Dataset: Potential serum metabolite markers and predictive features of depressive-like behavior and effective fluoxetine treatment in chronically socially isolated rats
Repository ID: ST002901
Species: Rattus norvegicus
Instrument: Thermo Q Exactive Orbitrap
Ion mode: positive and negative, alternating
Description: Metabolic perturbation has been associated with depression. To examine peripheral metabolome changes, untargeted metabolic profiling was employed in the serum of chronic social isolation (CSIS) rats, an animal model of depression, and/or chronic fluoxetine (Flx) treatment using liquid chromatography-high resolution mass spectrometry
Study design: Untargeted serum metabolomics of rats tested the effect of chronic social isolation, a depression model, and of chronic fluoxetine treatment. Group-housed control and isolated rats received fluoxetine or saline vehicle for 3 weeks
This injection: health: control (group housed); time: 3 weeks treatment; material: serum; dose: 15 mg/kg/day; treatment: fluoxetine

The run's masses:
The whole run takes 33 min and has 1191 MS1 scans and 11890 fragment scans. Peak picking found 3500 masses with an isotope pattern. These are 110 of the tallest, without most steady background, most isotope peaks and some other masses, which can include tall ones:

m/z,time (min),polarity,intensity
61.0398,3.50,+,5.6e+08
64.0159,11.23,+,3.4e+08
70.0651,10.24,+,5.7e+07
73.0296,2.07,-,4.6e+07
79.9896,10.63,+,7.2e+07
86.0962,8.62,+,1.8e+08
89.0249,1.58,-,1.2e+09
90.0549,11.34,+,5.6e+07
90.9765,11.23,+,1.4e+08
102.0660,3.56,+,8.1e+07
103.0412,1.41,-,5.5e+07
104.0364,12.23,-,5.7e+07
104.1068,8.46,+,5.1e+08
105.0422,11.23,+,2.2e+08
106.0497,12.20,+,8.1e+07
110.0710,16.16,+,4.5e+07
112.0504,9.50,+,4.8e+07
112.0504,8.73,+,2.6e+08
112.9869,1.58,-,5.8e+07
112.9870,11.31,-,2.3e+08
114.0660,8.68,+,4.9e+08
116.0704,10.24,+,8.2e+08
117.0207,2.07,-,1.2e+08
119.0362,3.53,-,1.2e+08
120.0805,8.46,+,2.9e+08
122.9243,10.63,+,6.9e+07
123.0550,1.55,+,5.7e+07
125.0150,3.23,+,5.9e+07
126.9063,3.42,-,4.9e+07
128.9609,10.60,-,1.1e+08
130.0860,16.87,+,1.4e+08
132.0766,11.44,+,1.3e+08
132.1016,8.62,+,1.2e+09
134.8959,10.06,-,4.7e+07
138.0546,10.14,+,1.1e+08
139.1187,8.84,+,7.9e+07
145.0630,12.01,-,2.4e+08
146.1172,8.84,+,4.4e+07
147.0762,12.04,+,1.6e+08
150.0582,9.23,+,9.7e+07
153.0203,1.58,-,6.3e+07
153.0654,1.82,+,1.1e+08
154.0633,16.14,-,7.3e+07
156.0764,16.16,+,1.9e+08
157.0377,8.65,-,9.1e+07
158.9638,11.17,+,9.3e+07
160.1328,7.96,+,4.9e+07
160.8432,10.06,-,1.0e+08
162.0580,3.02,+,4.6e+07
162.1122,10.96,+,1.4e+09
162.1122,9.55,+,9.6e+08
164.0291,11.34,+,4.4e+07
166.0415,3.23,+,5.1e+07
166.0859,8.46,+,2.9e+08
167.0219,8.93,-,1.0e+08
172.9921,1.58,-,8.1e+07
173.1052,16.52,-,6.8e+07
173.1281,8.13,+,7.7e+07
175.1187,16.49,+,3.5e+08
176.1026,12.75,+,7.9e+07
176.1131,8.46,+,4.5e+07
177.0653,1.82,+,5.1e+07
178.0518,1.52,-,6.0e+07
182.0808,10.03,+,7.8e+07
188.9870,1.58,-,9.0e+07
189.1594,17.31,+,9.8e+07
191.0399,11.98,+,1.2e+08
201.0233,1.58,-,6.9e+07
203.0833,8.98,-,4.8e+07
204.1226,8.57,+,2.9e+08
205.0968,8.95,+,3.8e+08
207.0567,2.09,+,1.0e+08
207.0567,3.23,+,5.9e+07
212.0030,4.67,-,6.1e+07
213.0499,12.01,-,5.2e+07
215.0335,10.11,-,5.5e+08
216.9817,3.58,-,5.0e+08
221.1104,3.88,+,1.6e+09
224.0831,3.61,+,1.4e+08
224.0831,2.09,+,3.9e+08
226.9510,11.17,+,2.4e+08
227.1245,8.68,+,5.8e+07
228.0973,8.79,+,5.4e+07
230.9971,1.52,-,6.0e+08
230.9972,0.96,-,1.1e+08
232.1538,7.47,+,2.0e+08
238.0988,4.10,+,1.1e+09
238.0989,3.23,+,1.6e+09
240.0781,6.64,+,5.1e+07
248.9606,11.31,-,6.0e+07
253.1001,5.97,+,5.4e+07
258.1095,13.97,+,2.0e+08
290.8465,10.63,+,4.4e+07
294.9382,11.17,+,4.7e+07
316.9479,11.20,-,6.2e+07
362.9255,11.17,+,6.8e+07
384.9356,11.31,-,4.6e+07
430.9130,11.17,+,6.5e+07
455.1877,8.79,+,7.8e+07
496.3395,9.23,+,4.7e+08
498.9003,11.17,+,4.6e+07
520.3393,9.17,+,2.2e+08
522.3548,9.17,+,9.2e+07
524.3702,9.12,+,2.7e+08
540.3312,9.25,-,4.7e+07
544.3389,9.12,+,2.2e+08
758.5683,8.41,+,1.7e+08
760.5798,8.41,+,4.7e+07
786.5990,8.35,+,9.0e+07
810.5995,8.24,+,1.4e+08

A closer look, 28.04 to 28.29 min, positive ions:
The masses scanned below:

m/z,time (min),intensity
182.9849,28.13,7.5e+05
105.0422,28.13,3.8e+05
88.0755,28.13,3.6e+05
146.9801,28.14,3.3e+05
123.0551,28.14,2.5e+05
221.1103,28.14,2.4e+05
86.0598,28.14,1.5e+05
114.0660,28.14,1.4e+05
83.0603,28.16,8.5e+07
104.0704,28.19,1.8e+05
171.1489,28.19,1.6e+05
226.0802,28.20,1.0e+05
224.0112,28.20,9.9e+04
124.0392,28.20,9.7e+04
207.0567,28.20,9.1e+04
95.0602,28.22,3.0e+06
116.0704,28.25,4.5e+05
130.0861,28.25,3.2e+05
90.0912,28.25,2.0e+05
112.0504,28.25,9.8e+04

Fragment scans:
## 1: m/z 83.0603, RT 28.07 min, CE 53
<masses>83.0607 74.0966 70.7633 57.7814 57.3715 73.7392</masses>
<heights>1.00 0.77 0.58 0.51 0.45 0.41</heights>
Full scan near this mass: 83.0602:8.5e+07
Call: Composition C4H7N2+; not identified further. A better scan would help confirm this. Much of the strong signal is not assigned to this ion.

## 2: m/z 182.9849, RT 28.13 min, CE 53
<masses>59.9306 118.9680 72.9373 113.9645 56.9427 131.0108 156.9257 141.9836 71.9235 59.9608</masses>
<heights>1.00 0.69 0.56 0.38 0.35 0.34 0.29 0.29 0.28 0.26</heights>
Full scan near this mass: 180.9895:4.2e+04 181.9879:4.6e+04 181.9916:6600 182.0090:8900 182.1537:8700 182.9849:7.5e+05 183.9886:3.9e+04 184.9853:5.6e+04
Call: Likely inorganic or metal-containing ion.

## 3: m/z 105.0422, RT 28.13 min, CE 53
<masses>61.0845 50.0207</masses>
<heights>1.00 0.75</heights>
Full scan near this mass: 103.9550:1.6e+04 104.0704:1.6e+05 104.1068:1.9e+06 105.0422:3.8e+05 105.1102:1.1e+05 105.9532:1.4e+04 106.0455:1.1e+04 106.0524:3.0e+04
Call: Composition C4H6N2Na+; not identified further. This ion alone may not settle the call.

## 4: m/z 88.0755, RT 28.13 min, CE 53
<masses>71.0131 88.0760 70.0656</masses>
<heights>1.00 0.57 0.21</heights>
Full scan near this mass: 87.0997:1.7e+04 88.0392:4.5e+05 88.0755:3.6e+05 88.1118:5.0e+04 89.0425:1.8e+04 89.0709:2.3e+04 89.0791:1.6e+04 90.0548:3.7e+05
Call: Ion formula probably C4H10NO+. The spectrum may be mixed.

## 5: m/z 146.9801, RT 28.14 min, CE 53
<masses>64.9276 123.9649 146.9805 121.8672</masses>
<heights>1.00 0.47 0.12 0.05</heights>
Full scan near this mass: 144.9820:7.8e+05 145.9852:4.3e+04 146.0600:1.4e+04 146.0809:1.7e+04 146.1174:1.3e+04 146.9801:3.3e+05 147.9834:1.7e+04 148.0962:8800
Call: Likely inorganic or metal-containing ion. A better scan would help confirm this.

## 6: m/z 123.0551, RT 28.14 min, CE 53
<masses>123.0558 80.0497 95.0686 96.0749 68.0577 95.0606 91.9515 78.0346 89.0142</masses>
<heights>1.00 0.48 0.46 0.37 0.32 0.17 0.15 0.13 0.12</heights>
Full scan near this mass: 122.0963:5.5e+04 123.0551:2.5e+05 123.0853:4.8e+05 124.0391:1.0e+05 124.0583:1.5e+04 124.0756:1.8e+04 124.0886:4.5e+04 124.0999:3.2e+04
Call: Best structure, with high confidence: Nicotinamide, NC(=O)c1cccnc1 (C6H6N2O, [M+H]+). The spectrum may be mixed.

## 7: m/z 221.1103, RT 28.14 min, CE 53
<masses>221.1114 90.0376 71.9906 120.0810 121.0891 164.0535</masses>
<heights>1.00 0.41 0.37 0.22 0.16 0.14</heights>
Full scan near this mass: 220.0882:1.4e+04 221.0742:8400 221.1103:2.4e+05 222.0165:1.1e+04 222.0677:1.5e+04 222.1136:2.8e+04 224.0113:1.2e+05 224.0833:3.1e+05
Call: Best structure, with high confidence: Xylazine, Cc1cccc(C)c1NC1=NCCCS1 (C12H16N2S, [M+H]+).
Candidates for C12H16N2S [M+H]+, with the chance of each:
  Xylazine, Cc1cccc(C)c1NC1=NCCCS1 (93%)
  something else (7%)
Assigned peaks:
  221.1114 = C12H17N2S+ (precursor)
  164.0535 = C9H10NS+ (loss of C3H7N)
  121.0891 = C8H11N+•
  120.0810 = C8H10N+ (piece *Nc1c(C)cccc1C)
  90.0376 = C3H8NS+ (loss of C9H9N)
  71.9906 = C2H2NS+ (loss of C10H15N)

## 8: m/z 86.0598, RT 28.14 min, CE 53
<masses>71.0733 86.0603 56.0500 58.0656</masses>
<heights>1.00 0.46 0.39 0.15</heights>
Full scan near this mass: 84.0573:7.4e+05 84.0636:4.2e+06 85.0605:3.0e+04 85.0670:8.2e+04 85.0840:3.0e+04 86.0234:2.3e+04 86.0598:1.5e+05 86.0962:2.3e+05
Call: C4H8NO+; most likely C4H7NO as [M+H]+. No structure assigned. The spectrum may be mixed.

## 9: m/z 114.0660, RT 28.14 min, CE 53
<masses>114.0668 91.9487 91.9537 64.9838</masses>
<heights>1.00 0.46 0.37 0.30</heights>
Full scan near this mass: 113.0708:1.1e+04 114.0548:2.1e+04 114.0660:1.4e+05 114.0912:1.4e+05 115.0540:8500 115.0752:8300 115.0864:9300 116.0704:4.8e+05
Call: Composition C4H8N3O+; not identified further. A better scan would help confirm this. The spectrum may be mixed.

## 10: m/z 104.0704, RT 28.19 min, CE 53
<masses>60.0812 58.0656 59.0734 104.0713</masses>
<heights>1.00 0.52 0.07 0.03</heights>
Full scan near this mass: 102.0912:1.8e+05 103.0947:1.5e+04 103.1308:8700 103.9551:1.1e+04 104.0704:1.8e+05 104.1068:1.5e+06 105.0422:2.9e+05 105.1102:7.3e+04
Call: C4H10NO2+; most likely C4H9NO2 as [M+H]+. No structure assigned. The spectrum may be mixed.
Assigned peaks:
  104.0713 = C4H10NO2+ (precursor)
  60.0812 = C3H10N+ (loss of CO2)
  58.0656 = C3H8N+ (loss of CH2O2)

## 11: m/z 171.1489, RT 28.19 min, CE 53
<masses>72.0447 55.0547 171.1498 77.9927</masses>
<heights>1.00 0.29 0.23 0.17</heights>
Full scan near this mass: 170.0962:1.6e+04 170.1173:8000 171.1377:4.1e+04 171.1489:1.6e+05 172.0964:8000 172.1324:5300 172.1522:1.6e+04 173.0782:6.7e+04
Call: Composition C9H19N2O+; not identified further. Likely class: Organic carbonic acids and derivatives.
Candidates for C9H18N2O [M+H]+, with the chance of each:
  3-Cyclohexyl-1,1-dimethylurea, CN(C)C(=O)NC1CCCCC1 (28%)
  something else (72%)
Assigned peaks:
  171.1498 = C9H19N2O+ (precursor)
  72.0447 = C3H6NO+ (loss of C6H13N)
  55.0547 = C4H7+ (loss of C5H12N2O)

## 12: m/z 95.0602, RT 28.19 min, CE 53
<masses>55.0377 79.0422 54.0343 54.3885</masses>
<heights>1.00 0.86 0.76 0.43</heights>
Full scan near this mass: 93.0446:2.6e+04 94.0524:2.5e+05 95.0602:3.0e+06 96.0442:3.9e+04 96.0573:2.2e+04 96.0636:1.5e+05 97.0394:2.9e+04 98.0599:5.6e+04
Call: Composition C5H7N2+; not identified further.
Assigned peaks:
  79.0422 = C5H5N+•
  54.0343 = C3H4N+ (loss of C2H3N)

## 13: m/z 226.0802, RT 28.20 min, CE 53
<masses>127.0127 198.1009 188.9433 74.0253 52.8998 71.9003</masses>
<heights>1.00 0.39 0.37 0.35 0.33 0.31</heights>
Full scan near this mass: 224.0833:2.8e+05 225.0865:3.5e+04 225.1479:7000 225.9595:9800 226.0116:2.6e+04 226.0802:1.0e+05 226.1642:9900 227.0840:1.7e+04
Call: Ion formula probably C12H15ClNO+. What was isolated is the M+2 isotope of that ion.

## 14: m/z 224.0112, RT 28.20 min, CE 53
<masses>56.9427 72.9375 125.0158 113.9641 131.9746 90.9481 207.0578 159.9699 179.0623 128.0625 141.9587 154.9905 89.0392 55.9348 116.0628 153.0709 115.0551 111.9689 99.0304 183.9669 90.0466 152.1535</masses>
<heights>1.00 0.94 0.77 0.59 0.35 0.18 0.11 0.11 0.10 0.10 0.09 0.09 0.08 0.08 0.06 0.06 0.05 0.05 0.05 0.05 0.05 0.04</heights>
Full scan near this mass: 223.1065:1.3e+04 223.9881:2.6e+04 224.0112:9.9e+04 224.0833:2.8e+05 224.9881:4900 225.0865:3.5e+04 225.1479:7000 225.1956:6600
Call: Unassigned. The spectrum may be mixed.

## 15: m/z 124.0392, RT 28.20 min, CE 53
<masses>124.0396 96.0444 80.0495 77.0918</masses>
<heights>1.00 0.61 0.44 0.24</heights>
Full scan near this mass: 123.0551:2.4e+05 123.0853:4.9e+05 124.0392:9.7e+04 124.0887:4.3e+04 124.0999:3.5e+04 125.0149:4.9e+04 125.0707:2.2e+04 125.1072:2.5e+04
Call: C6H6NO2+; most likely C6H5NO2 as [M+H]+. No structure assigned. The spectrum may be mixed.
Candidates for C6H5NO2 [M+H]+, with the chance of each:
  nicotinic acid, O=C(O)c1cccnc1 (48%)
  Isonicotinic acid, O=C(O)c1ccncc1 (22%)
  Picolinic acid, O=C(O)c1ccccn1 (5%)
  something else (25%)
Assigned peaks:
  124.0396 = C6H6NO2+ (precursor)
  96.0444 = C5H6NO+ (loss of CO)
  80.0495 = C5H6N+ (loss of CO2)

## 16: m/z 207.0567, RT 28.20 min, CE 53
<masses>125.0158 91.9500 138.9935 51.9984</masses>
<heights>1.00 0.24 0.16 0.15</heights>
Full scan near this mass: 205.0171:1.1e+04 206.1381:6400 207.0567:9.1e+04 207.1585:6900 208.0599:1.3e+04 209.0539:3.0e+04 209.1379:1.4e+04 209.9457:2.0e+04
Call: Composition C12H12ClO+; not identified further. A better scan would help confirm this.
Assigned peaks:
  125.0158 = C7H6Cl+ (loss of C5H6O)

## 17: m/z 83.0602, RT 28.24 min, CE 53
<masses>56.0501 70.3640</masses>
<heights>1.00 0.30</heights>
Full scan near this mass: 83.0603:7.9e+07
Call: C4H7N2+; most likely C4H6N2 as [M+H]+. No structure assigned. A better scan would help confirm this.
Candidates for C4H6N2 [M+H]+, with the chance of each:
  Fomepizole, Cc1cn[nH]c1 (34%)
  4-methylimidazole, Cc1cnc[nH]1 (6%)
  something else (60%)
Assigned peaks:
  56.0501 = C3H6N+ (loss of HCN)

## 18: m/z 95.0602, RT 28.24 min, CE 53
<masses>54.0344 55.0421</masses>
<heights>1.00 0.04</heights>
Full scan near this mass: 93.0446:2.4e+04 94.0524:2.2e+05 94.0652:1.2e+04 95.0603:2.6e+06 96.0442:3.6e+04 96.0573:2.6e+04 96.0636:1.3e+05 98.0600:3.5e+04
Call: Composition C5H7N2+; not identified further.
Assigned peaks:
  54.0344 = C3H4N+ (loss of C2H3N)

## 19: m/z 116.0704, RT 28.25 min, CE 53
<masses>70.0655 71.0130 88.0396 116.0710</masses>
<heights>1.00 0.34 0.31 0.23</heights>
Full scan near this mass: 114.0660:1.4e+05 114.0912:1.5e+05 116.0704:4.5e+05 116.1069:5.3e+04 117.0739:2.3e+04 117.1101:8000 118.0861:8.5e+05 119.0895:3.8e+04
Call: [M+H]+ of C5H9NO2; best candidate, uncertain: Proline, O=C(O)C1CCCN1. Likely class: Carboxylic acids and derivatives.
Candidates for C5H9NO2 [M+H]+, with the chance of each:
  Proline, O=C(O)C1CCCN1 (59%)
  something else (41%)
Assigned peaks:
  116.0710 = C5H10NO2+ (precursor)
  88.0396 = C3H6NO2+ (loss of C2H4)
  71.0130 = C3H3O2+ (loss of C2H7N)
  70.0655 = C4H8N+ (loss of CH2O2)

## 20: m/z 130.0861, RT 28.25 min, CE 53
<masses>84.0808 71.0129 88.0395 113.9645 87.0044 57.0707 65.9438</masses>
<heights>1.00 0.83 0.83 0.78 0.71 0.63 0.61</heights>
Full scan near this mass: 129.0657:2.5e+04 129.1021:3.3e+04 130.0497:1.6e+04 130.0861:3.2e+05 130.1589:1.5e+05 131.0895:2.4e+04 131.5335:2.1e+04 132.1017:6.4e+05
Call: Composition C6H12NO2+; not identified further.
Assigned peaks:
  88.0395 = C3H6NO2+ (loss of C3H6)
  84.0808 = C5H10N+ (loss of CH2O2)
  71.0129 = C3H3O2+ (loss of C3H9N)
  57.0707 = C4H9+ (loss of C2H3NO2)

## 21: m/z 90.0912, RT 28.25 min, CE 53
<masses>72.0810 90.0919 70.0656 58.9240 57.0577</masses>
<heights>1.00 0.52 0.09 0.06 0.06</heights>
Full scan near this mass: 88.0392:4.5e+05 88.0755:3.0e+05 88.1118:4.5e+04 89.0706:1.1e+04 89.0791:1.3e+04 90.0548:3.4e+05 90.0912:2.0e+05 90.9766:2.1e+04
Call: [M+H]+ of C4H11NO; a weak lead is Dimethylethanolamine, CN(C)CCO or something close to it. Likely class: Organonitrogen compounds. The spectrum may be mixed.
Candidates for C4H11NO [M+H]+, with the chance of each:
  Dimethylethanolamine, CN(C)CCO (45%)
  something else (55%)
Assigned peaks:
  90.0919 = C4H12NO+ (precursor)
  72.0810 = C4H10N+ (loss of H2O)

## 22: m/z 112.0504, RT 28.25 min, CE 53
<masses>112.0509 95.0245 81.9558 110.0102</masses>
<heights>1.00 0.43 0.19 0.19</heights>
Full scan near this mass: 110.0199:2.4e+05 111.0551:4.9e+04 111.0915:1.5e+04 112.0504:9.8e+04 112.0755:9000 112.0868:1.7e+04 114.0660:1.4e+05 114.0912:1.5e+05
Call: C4H6N3O+; most likely C4H5N3O as [M+H]+. No structure assigned.
Candidates for C4H5N3O [M+H]+, with the chance of each:
  Cytosine, N=c1ccnc(O)[nH]1 (27%)
  something else (73%)
Assigned peaks:
  112.0509 = C4H6N3O+ (precursor)
  95.0245 = C4H3N2O+ (loss of NH3)

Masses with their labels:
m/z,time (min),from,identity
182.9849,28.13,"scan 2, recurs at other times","probably an inorganic or metal-containing ion (perhaps background, or a peak's tail)"
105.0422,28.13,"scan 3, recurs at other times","probably C4H6N2Na+ (perhaps background, or a peak's tail)"
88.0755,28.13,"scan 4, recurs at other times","tentatively C4H10NO+ (the spectrum may be mixed) (perhaps background, or a peak's tail)"
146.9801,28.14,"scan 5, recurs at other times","probably an inorganic or metal-containing ion (perhaps background, or a peak's tail)"
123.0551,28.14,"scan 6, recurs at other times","likely Nicotinamide, C6H6N2O [M+H]+ (the spectrum may be mixed) (perhaps background, or a peak's tail)"
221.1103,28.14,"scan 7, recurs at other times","Xylazine, C12H16N2S [M+H]+ (perhaps background, or a peak's tail)"
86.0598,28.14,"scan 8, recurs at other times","probably C4H7NO [M+H]+ (the spectrum may be mixed) (perhaps background, or a peak's tail)"
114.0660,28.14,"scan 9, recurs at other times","probably C4H8N3O+ (the spectrum may be mixed) (perhaps background, or a peak's tail)"
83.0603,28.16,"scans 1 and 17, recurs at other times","probably C4H6N2 [M+H]+ (perhaps background, or a peak's tail)"
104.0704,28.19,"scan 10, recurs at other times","probably C4H9NO2 [M+H]+ (the spectrum may be mixed) (perhaps background, or a peak's tail)"
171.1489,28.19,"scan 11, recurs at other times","C9H19N2O+ (perhaps background, or a peak's tail)"
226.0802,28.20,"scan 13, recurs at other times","perhaps an isotope peak of C12H15ClNO+ (perhaps background, or a peak's tail)"
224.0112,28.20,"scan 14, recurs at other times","no label (perhaps background, or a peak's tail)"
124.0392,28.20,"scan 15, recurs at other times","probably C6H5NO2 [M+H]+ (the spectrum may be mixed) (perhaps background, or a peak's tail)"
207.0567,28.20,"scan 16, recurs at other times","probably C12H12ClO+ (perhaps background, or a peak's tail)"
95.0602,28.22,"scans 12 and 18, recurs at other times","C5H7N2+ (perhaps background, or a peak's tail)"
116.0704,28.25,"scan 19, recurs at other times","tentatively Proline, C5H9NO2 [M+H]+ (perhaps background, or a peak's tail)"
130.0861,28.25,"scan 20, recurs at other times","C6H12NO2+ (perhaps background, or a peak's tail)"
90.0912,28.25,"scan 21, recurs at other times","tentatively Dimethylethanolamine or an isomer, C4H11NO [M+H]+ (the spectrum may be mixed) (perhaps background, or a peak's tail)"
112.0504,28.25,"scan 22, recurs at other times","probably C4H5N3O [M+H]+ (perhaps background, or a peak's tail)"